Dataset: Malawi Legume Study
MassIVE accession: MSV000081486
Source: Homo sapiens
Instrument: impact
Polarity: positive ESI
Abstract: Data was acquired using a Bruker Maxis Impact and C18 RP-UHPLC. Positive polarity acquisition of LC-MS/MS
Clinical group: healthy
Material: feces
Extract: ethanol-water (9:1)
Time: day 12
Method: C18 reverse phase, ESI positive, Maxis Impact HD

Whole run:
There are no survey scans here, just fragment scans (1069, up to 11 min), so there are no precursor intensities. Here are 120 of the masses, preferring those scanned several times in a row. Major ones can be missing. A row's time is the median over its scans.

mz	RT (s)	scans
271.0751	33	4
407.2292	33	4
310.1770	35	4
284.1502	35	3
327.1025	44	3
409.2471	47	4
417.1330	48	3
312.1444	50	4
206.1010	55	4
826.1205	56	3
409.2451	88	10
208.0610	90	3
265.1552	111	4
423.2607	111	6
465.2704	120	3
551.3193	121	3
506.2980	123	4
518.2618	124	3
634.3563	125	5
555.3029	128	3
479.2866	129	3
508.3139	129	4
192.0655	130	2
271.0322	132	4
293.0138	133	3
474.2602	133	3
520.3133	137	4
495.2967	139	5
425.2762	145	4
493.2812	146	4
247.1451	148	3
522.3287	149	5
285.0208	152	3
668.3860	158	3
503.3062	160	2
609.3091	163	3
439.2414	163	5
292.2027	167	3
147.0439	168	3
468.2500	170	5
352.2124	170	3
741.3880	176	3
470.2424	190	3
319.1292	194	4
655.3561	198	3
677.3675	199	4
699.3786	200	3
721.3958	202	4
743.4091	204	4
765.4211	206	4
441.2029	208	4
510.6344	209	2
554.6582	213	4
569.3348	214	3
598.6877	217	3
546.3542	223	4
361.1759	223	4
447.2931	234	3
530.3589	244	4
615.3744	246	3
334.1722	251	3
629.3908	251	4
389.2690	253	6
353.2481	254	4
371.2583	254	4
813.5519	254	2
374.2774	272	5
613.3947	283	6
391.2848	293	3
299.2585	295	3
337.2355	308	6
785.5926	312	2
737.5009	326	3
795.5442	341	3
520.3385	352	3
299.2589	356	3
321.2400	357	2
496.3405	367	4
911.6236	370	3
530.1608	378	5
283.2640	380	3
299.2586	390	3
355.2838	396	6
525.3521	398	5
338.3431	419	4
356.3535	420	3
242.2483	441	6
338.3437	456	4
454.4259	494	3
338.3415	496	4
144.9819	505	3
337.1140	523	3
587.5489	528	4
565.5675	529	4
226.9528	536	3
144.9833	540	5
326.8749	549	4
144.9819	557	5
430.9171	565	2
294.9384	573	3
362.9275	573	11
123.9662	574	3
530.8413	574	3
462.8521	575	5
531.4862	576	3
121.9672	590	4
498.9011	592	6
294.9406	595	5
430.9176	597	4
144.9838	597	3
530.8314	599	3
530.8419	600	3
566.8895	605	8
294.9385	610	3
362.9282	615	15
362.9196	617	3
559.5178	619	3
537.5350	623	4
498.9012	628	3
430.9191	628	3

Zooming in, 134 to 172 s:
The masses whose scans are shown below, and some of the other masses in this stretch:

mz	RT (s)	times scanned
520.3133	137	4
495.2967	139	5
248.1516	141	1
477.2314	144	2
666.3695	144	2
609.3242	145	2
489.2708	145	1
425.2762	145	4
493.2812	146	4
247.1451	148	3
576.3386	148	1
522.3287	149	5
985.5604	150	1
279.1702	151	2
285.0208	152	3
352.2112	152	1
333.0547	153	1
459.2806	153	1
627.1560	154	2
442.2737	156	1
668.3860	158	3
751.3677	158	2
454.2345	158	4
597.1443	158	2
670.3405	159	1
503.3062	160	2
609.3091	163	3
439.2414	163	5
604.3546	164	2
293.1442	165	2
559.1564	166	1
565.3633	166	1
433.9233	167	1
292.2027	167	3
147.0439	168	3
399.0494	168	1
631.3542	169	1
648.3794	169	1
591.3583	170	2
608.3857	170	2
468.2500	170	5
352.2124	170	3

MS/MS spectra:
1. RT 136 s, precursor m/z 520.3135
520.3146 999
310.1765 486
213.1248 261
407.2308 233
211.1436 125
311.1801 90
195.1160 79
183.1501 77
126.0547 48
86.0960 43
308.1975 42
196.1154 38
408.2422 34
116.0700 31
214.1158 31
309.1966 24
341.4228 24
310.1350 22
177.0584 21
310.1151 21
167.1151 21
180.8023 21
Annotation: Ion C26H42N5O6+, likely [M+H]+ of C26H41N5O6; structure open. Confidence 0.95.
Structure candidates for C26H41N5O6 [M+H]+, most likely first:
  CCC(C)C(N)C(=O)N1CCCC1C(=O)N1CCCC1C(=O)N1CCCC1C(=O)N1CCCC1C(=O)O (in silico): 0.12
  CC(C)CC(N)C(=O)N1CCCC1C(=O)N1CCCC1C(=O)N1CCCC1C(=O)N1CCCC1C(=O)O (in silico): 0.08
  other: 0.80
Assigned peaks:
  86.0960 C5H12N+
  116.0700 C5H10NO2+
  126.0547 C6H8NO2+
  167.1151 C4H15N4O3+
  183.1501 C10H19N2O+
  195.1160 C15H15+
  211.1436 C11H19N2O2+
  213.1248 C10H17N2O3+
  308.1975 C16H26N3O3+
  309.1966 C20H25N2O+
  310.1151 C12H16N5O5+
  310.1765 C15H24N3O4+
  408.2422 C23H30N5O2+
  520.3146 C26H42N5O6+ (precursor)

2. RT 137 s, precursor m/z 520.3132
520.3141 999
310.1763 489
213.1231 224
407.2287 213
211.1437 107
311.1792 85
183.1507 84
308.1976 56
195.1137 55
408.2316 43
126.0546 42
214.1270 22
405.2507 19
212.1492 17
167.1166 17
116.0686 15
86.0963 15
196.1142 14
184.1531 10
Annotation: Ion C26H42N5O6+, likely [M+H]+ of C26H41N5O6; structure open. Confidence 0.99. Likely class: Polypeptides.
Structure candidates for C26H41N5O6 [M+H]+, most likely first:
  CCC(C)C(N)C(=O)N1CCCC1C(=O)N1CCCC1C(=O)N1CCCC1C(=O)N1CCCC1C(=O)O (in silico): 0.12
  CC(C)CC(N)C(=O)N1CCCC1C(=O)N1CCCC1C(=O)N1CCCC1C(=O)N1CCCC1C(=O)O (in silico): 0.08
  other: 0.80
Assigned peaks:
  126.0546 C6H8NO2+
  183.1507 C10H19N2O+
  195.1137 C10H15N2O2+
  211.1437 C11H19N2O2+
  213.1231 C10H17N2O3+
  308.1976 C16H26N3O3+
  310.1763 C15H24N3O4+
  407.2287 C20H31N4O5+ (loss of C6H11NO)
  520.3141 C26H42N5O6+ (precursor)

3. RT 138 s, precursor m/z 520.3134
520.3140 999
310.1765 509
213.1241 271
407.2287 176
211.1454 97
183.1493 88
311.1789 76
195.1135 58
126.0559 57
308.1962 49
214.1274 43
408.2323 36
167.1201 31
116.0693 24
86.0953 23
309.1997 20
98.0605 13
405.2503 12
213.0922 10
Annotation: Ion C26H42N5O6+, likely [M+H]+ of C26H41N5O6; structure open. Confidence 0.99. Likely class: Polypeptides.
Structure candidates for C26H41N5O6 [M+H]+, most likely first:
  CCC(C)C(N)C(=O)N1CCCC1C(=O)N1CCCC1C(=O)N1CCCC1C(=O)N1CCCC1C(=O)O (in silico): 0.12
  CC(C)CC(N)C(=O)N1CCCC1C(=O)N1CCCC1C(=O)N1CCCC1C(=O)N1CCCC1C(=O)O (in silico): 0.08
  other: 0.80
Assigned peaks:
  86.0953 C5H12N+
  126.0559 C6H8NO2+
  183.1493 C10H19N2O+
  195.1135 C10H15N2O2+
  211.1454 C11H19N2O2+
  213.1241 C10H17N2O3+
  308.1962 C16H26N3O3+
  310.1765 C15H24N3O4+
  407.2287 C20H31N4O5+ (loss of C6H11NO)
  520.3140 C26H42N5O6+ (precursor)

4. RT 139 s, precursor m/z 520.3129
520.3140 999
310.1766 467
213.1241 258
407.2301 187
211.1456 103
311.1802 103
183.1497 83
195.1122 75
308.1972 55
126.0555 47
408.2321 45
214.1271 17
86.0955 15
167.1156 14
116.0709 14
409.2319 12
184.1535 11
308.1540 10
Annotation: Ion C26H42N5O6+, likely [M+H]+ of C26H41N5O6; structure open. Confidence 0.99.
Structure candidates for C26H41N5O6 [M+H]+, most likely first:
  CCC(C)C(N)C(=O)N1CCCC1C(=O)N1CCCC1C(=O)N1CCCC1C(=O)N1CCCC1C(=O)O (in silico): 0.12
  CC(C)CC(N)C(=O)N1CCCC1C(=O)N1CCCC1C(=O)N1CCCC1C(=O)N1CCCC1C(=O)O (in silico): 0.08
  other: 0.80
Assigned peaks:
  126.0555 C6H8NO2+
  183.1497 C10H19N2O+
  195.1122 C10H15N2O2+
  211.1456 C11H19N2O2+
  213.1241 C10H17N2O3+
  308.1972 C16H26N3O3+
  310.1766 C15H24N3O4+
  520.3140 C26H42N5O6+ (precursor)

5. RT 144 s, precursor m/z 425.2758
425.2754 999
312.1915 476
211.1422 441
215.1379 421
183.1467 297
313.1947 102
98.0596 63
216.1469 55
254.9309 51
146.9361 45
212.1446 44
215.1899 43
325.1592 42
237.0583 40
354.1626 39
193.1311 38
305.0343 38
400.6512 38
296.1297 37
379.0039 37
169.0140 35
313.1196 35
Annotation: Ion formula probably C21H37N4O5+. Confidence 0.64.
Structure candidates for C21H36N4O5 [M+H]+, most likely first:
  CCC(C)C(N)C(=O)N1CCCC1C(=O)N1CCCC1C(=O)NC(C(=O)O)C(C)C (in silico): 0.11
  other: 0.89
Assigned peaks:
  98.0596 C5H8NO+
  169.0140 C7H5O5+
  215.1379 C10H19N2O3+
  312.1915 C15H26N3O4+ (loss of C6H11NO)
  425.2754 C21H37N4O5+ (precursor)

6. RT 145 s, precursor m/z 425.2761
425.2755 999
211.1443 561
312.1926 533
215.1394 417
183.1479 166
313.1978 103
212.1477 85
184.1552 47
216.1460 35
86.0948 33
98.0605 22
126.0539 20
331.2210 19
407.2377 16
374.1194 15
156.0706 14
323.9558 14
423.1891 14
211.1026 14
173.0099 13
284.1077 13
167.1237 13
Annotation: Ion C21H37N4O5+, likely [M+H]+ of C21H36N4O5; structure open. Confidence 0.95. Likely class: Polypeptides.
Structure candidates for C21H36N4O5 [M+H]+, most likely first:
  CCC(C)C(N)C(=O)N1CCCC1C(=O)N1CCCC1C(=O)NC(C(=O)O)C(C)C (in silico): 0.12
  CC(C)CC(N)C(=O)N1CCCC1C(=O)N1CCCC1C(=O)NC(C(=O)O)C(C)C (in silico): 0.08
  other: 0.80
Assigned peaks:
  183.1479 C10H19N2O+
  211.1443 C11H19N2O2+
  215.1394 C10H19N2O3+
  312.1926 C15H26N3O4+ (loss of C6H11NO)
  425.2755 C21H37N4O5+ (precursor)

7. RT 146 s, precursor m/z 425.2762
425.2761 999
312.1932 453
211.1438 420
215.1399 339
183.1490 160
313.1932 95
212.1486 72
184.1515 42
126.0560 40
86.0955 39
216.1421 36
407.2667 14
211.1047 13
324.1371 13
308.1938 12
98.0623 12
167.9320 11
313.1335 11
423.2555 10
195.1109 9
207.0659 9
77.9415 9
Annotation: Ion C21H37N4O5+, likely [M+H]+ of C21H36N4O5; structure open. Confidence 0.96. Likely class: Polypeptides.
Structure candidates for C21H36N4O5 [M+H]+, most likely first:
  CCC(C)C(N)C(=O)N1CCCC1C(=O)N1CCCC1C(=O)NC(C(=O)O)C(C)C (in silico): 0.12
  CC(C)CC(N)C(=O)N1CCCC1C(=O)N1CCCC1C(=O)NC(C(=O)O)C(C)C (in silico): 0.08
  other: 0.80
Assigned peaks:
  86.0955 C5H12N+
  126.0560 C6H8NO2+
  183.1490 C10H19N2O+
  211.1438 C11H19N2O2+
  215.1399 C10H19N2O3+
  312.1932 C15H26N3O4+ (loss of C6H11NO)
  313.1932 C19H25N2O2+
  425.2761 C21H37N4O5+ (precursor)

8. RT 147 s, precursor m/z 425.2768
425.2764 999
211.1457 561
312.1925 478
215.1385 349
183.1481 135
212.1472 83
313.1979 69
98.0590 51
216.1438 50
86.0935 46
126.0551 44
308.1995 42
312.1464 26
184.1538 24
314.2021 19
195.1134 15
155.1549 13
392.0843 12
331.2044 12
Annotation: Ion C21H37N4O5+, likely [M+H]+ of C21H36N4O5; structure open. Confidence 0.96. Likely class: Polypeptides.
Structure candidates for C21H36N4O5 [M+H]+, most likely first:
  CCC(C)C(N)C(=O)N1CCCC1C(=O)N1CCCC1C(=O)NC(C(=O)O)C(C)C (in silico): 0.12
  CC(C)CC(N)C(=O)N1CCCC1C(=O)N1CCCC1C(=O)NC(C(=O)O)C(C)C (in silico): 0.08
  other: 0.80
Assigned peaks:
  126.0551 C6H8NO2+
  183.1481 C10H19N2O+
  211.1457 C11H19N2O2+
  215.1385 C10H19N2O3+
  312.1925 C15H26N3O4+ (loss of C6H11NO)
  425.2764 C21H37N4O5+ (precursor)

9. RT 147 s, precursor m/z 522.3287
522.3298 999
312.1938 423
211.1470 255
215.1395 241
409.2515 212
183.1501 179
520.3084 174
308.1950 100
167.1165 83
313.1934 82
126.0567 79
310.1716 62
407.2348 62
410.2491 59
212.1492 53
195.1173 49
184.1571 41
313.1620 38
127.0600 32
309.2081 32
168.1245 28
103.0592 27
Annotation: Ion C26H44N5O6+, likely [M+H]+ of C26H43N5O6; structure open. Confidence 0.93. Likely class: Polypeptides.
Structure candidates for C26H43N5O6 [M+H]+, most likely first:
  CCC(C)C(N)C(=O)N1CCCC1C(=O)N1CCCC1C(=O)N1CCCC1C(=O)NC(C(=O)O)C(C)C (in silico): 0.08
  CC(C)CC(N)C(=O)N1CCCC1C(=O)N1CCCC1C(=O)N1CCCC1C(=O)NC(C(=O)O)C(C)C (in silico): 0.08
  other: 0.84
Assigned peaks:
  168.1245 C7H14N5+
  183.1501 C10H19N2O+
  195.1173 C15H15+
  211.1470 C16H19+
  215.1395 C10H19N2O3+
  309.2081 C18H29O4+
  310.1716 C10H24N5O6+
  407.2348 C25H31N2O3+
  409.2515 C25H33N2O3+
  522.3298 C26H44N5O6+ (precursor)

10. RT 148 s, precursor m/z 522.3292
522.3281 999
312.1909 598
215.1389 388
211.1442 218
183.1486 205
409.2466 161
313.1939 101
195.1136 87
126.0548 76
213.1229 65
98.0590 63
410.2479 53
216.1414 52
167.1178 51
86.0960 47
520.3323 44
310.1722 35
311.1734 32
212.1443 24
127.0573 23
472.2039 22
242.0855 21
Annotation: Ion C26H44N5O6+, likely [M+H]+ of C26H43N5O6; structure open. Confidence 0.97. Likely class: Polypeptides.
Structure candidates for C26H43N5O6 [M+H]+, most likely first:
  CCC(C)C(N)C(=O)N1CCCC1C(=O)N1CCCC1C(=O)N1CCCC1C(=O)NC(C(=O)O)C(C)C (in silico): 0.08
  CC(C)CC(N)C(=O)N1CCCC1C(=O)N1CCCC1C(=O)N1CCCC1C(=O)NC(C(=O)O)C(C)C (in silico): 0.08
  other: 0.84
Assigned peaks:
  86.0960 C5H12N+
  126.0548 C6H8NO2+
  167.1178 C9H15N2O+
  183.1486 C10H19N2O+
  195.1136 C10H15N2O2+
  211.1442 C11H19N2O2+
  212.1443 C15H18N+
  213.1229 C10H17N2O3+
  215.1389 C10H19N2O3+
  310.1722 C10H24N5O6+
  312.1909 C15H26N3O4+
  522.3281 C26H44N5O6+ (precursor)

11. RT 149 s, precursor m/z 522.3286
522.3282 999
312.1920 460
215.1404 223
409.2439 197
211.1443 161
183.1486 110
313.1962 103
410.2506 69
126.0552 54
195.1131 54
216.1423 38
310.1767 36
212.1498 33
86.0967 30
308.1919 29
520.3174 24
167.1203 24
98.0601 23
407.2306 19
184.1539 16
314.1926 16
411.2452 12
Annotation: Ion C26H44N5O6+, likely [M+H]+ of C26H43N5O6; structure open. Confidence 0.96. Likely class: Polypeptides.
Structure candidates for C26H43N5O6 [M+H]+, most likely first:
  CCC(C)C(N)C(=O)N1CCCC1C(=O)N1CCCC1C(=O)N1CCCC1C(=O)NC(C(=O)O)C(C)C (in silico): 0.08
  CC(C)CC(N)C(=O)N1CCCC1C(=O)N1CCCC1C(=O)N1CCCC1C(=O)NC(C(=O)O)C(C)C (in silico): 0.08
  other: 0.84
Assigned peaks:
  86.0967 C5H12N+
  98.0601 C5H8NO+
  126.0552 C6H8NO2+
  183.1486 C10H19N2O+
  195.1131 C10H15N2O2+
  211.1443 C11H19N2O2+
  215.1404 C10H19N2O3+
  308.1919 C11H26N5O5+
  310.1767 C15H24N3O4+
  312.1920 C15H26N3O4+
  409.2439 C20H33N4O5+ (loss of C6H11NO)
  522.3282 C26H44N5O6+ (precursor)

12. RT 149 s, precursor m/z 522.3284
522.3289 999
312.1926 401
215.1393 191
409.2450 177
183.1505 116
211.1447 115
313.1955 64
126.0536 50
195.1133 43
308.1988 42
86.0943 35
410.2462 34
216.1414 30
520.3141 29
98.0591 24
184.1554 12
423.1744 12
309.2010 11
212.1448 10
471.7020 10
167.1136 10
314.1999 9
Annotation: Ion C26H44N5O6+, likely [M+H]+ of C26H43N5O6; structure open. Confidence 0.98. Likely class: Polypeptides.
Structure candidates for C26H43N5O6 [M+H]+, most likely first:
  CCC(C)C(N)C(=O)N1CCCC1C(=O)N1CCCC1C(=O)N1CCCC1C(=O)NC(C(=O)O)C(C)C (in silico): 0.08
  CC(C)CC(N)C(=O)N1CCCC1C(=O)N1CCCC1C(=O)N1CCCC1C(=O)NC(C(=O)O)C(C)C (in silico): 0.08
  other: 0.84
Assigned peaks:
  183.1505 C10H19N2O+
  195.1133 C10H15N2O2+
  211.1447 C11H19N2O2+
  215.1393 C10H19N2O3+
  312.1926 C15H26N3O4+
  409.2450 C20H33N4O5+ (loss of C6H11NO)
  522.3289 C26H44N5O6+ (precursor)

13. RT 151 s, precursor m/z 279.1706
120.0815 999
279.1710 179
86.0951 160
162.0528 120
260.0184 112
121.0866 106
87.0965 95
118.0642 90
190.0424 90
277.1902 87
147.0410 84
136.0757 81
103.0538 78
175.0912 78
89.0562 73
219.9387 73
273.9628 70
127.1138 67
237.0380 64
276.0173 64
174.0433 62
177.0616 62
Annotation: Ion C15H23N2O3+, likely [M+H]+ of C15H22N2O3; structure open. Confidence 0.95.
Structure candidates for C15H22N2O3 [M+H]+, most likely first:
  H-Phe-Leu-OH, CC(C)CC(NC(=O)C(N)Cc1ccccc1)C(=O)O: 0.05
  Phenylalanylisoleucine, CCC(C)C(NC(=O)C(N)Cc1ccccc1)C(=O)O: 0.05
  other: 0.90
Assigned peaks:
  103.0538 C8H7+ (loss of C7H16N2O3)
  118.0642 C8H8N+ (loss of C7H15NO3)
  120.0815 C8H10N+ (loss of C7H13NO3)
  136.0757 C8H10NO+ (loss of C7H13NO2)
  279.1710 C15H23N2O3+ (precursor)

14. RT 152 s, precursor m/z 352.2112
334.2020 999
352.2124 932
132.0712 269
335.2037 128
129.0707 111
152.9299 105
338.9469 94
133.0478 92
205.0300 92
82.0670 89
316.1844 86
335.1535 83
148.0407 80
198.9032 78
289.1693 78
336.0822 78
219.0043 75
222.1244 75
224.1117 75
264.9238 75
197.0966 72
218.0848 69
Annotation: Ion formula probably C19H30NO5+. Confidence 0.84.
Structure candidates for C19H29NO5 [M+H]+, most likely first:
  dipivefrin, CNCC(O)c1ccc(OC(=O)C(C)(C)C)c(OC(=O)C(C)(C)C)c1: 0.26
  other: 0.74
Assigned peaks:
  129.0707 C10H9+
  148.0407 C8H6NO2+
  334.2020 C19H28NO4+ (loss of H2O)
  352.2124 C19H30NO5+ (precursor)

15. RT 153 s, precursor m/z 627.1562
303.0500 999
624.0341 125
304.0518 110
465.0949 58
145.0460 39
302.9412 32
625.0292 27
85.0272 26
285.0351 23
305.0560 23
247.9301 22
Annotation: Composition C27H31O17+; not identified further. Confidence 0.99. Likely class: Flavonoids.
Structure candidates, most likely first:
  Delphinidin 3,5-diglucoside, OCC1OC(Oc2cc3c(OC4OC(CO)C(O)C(O)C4O)cc(O)cc3[o+]c2-c2cc(O)c(O)c(O)c2)C(O)C(O)C1O as [M]+: 0.18
  q-Gal-glu, O=c1c(OC2OC(CO)C(O)C(O)C2O)c(-c2ccc(O)c(O)c2)oc2cc(OC3OC(CO)C(O)C(O)C3O)cc(O)c12 as [M+H]+: 0.08
  other: 0.74
Assigned peaks:
  303.0500 C15H11O7+

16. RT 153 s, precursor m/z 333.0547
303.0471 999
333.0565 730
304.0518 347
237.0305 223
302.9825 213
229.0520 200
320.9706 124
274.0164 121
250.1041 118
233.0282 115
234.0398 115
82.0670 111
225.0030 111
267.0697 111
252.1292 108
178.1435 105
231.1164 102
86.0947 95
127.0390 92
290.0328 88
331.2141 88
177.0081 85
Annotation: Ion formula probably C15H13N2O5S+. This scan alone may not settle the call.

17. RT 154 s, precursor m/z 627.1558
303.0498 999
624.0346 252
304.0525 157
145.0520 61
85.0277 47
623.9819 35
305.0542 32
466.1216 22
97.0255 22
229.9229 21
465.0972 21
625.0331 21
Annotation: Composition C27H31O17+; not identified further. Confidence 0.99. Likely class: Flavonoids.
Structure candidates, most likely first:
  Delphinidin 3,5-diglucoside, OCC1OC(Oc2cc3c(OC4OC(CO)C(O)C(O)C4O)cc(O)cc3[o+]c2-c2cc(O)c(O)c(O)c2)C(O)C(O)C1O as [M]+: 0.17
  q-Gal-glu, O=c1c(OC2OC(CO)C(O)C(O)C2O)c(-c2ccc(O)c(O)c2)oc2cc(OC3OC(CO)C(O)C(O)C3O)cc(O)c12 as [M+H]+: 0.08
  other: 0.75
Assigned peaks:
  85.0277 C4H5O2+
  303.0498 C15H11O7+

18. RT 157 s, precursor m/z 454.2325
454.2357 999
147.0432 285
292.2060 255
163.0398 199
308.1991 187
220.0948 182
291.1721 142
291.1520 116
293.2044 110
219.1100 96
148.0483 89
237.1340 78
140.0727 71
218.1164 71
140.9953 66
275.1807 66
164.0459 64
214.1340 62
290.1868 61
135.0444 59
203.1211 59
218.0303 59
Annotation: Ion C25H32N3O5+, likely [M+H]+ of C25H31N3O5; structure open. Confidence 0.95.
Structure candidates for C25H31N3O5 [M+H]+, most likely first:
  O=C(C=Cc1ccc(O)cc1)NCCCCNCCCNC(=O)C=Cc1ccc(O)c(O)c1 (in silico): 0.11
  other: 0.89
Assigned peaks:
  135.0444 C8H7O2+
  147.0432 C9H7O2+
  163.0398 C9H7O3+
  214.1340 C13H16N3+
  218.1164 C13H16NO2+
  275.1807 C21H23+ (loss of C4H9N3O5)
  290.1868 C16H24N3O2+ (loss of C9H8O3)
  291.1721 C16H23N2O3+ (loss of C9H9NO2)
  292.2060 C21H26N+ (loss of C4H6N2O5)
  454.2357 C25H32N3O5+ (precursor)

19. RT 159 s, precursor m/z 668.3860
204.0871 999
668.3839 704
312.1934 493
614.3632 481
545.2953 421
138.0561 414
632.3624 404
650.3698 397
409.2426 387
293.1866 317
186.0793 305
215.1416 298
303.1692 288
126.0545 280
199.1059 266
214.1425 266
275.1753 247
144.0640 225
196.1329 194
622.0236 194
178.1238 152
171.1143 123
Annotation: Precursor loses 2 H2O to 632.3624. Fragments with one fitting formula: 138.0561 C7H8NO2+.

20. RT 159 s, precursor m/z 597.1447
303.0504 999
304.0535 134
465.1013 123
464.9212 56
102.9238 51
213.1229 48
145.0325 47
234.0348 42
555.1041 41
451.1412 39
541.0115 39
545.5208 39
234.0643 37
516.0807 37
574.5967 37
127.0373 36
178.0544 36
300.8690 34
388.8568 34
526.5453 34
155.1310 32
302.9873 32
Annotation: Composition C26H29O16+; not identified further. Confidence 1.00.
Assigned peaks:
  303.0504 C15H11O7+
  465.1013 C21H21O12+ (loss of C5H8O4)

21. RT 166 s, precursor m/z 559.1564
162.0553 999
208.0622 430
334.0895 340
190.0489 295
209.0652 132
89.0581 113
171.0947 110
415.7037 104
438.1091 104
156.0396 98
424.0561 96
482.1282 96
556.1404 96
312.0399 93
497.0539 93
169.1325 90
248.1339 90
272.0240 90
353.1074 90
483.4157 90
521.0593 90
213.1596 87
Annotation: Ranked ion formulas (unconfirmed): C18H33N4O12P2+ 0.11.

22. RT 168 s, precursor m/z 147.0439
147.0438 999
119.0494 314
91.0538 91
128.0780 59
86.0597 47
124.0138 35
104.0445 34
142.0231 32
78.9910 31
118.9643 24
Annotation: Composition C9H7O2+; not identified further. Confidence 1.00.
Assigned peaks:
  91.0538 C7H7+ (loss of C2O2)
  119.0494 C8H7O+ (loss of CO)
  147.0438 C9H7O2+ (precursor)

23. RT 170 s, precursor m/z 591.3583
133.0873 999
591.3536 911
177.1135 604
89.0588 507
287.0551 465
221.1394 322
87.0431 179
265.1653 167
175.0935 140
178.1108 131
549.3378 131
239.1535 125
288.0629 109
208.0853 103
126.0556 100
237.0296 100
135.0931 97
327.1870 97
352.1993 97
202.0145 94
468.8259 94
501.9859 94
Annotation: [M+H]+ of C26H54O14, probably HO-PEG13-OH, OCCOCCOCCOCCOCCOCCOCCOCCOCCOCCOCCOCCOCCO. Confidence 0.85. Likely class: Organooxygen compounds.
Structure candidates for C26H54O14 [M+H]+, most likely first:
  HO-PEG13-OH, OCCOCCOCCOCCOCCOCCOCCOCCOCCOCCOCCOCCOCCO: 0.85
  other: 0.15
Assigned peaks:
  87.0431 C4H7O2+
  89.0588 C4H9O2+ (*CCOCCO)
  133.0873 C6H13O3+ (*CCOCCOCCO)
  177.1135 C8H17O4+ (*CCOCCOCCOCCO)
  221.1394 C10H21O5+ (*CCOCCOCCOCCOCCO)
  265.1653 C12H25O6+ (*CCOCCOCCOCCOCCOCCO)
  591.3536 C26H55O14+ (precursor)

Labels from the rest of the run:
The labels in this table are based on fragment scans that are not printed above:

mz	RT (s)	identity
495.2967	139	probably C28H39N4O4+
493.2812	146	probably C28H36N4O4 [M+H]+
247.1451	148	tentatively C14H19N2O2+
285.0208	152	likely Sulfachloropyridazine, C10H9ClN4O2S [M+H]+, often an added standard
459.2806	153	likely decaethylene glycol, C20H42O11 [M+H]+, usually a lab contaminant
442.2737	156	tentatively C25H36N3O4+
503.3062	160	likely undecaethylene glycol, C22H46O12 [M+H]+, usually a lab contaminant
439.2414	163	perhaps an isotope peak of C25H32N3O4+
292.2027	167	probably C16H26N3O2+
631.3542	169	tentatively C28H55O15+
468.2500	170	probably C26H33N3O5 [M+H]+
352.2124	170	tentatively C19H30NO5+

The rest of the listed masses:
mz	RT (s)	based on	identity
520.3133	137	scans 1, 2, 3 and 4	probably C26H41N5O6 [M+H]+
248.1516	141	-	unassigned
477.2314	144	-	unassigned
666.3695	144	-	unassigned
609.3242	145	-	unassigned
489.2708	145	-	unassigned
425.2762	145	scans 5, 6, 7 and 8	probably C21H36N4O5 [M+H]+
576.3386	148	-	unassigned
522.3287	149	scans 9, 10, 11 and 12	probably C26H43N5O6 [M+H]+
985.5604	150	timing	probably [2M+H]+ of the molecule that gives 493.2812 (C28H36N4O4)
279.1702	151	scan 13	probably C15H22N2O3 [M+H]+
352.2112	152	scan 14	tentatively C19H30NO5+
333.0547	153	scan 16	tentatively C15H13N2O5S+
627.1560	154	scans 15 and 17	C27H31O17+
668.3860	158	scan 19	unassigned
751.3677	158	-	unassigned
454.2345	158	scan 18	probably C25H31N3O5 [M+H]+
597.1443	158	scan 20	C26H29O16+
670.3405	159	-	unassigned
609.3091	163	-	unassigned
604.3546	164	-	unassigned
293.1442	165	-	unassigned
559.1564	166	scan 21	unassigned
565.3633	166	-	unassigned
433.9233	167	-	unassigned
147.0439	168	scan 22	C9H7O2+
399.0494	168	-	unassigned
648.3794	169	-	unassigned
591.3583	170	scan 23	likely HO-PEG13-OH, C26H54O14 [M+H]+, usually a lab contaminant
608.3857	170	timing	probably [M+NH4]+ of the molecule that gives 591.3583 (likely HO-PEG13-OH), usually a lab contaminant

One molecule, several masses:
- At 146 s, 2 masses probably come from one molecule, C28H36N4O4: 493.2812 [M+H]+ and 985.5604 [2M+H]+.
- At 170 s, 2 masses probably come from one molecule, likely HO-PEG13-OH (C26H54O14), usually a lab contaminant: 591.3583 [M+H]+ and 608.3857 [M+NH4]+.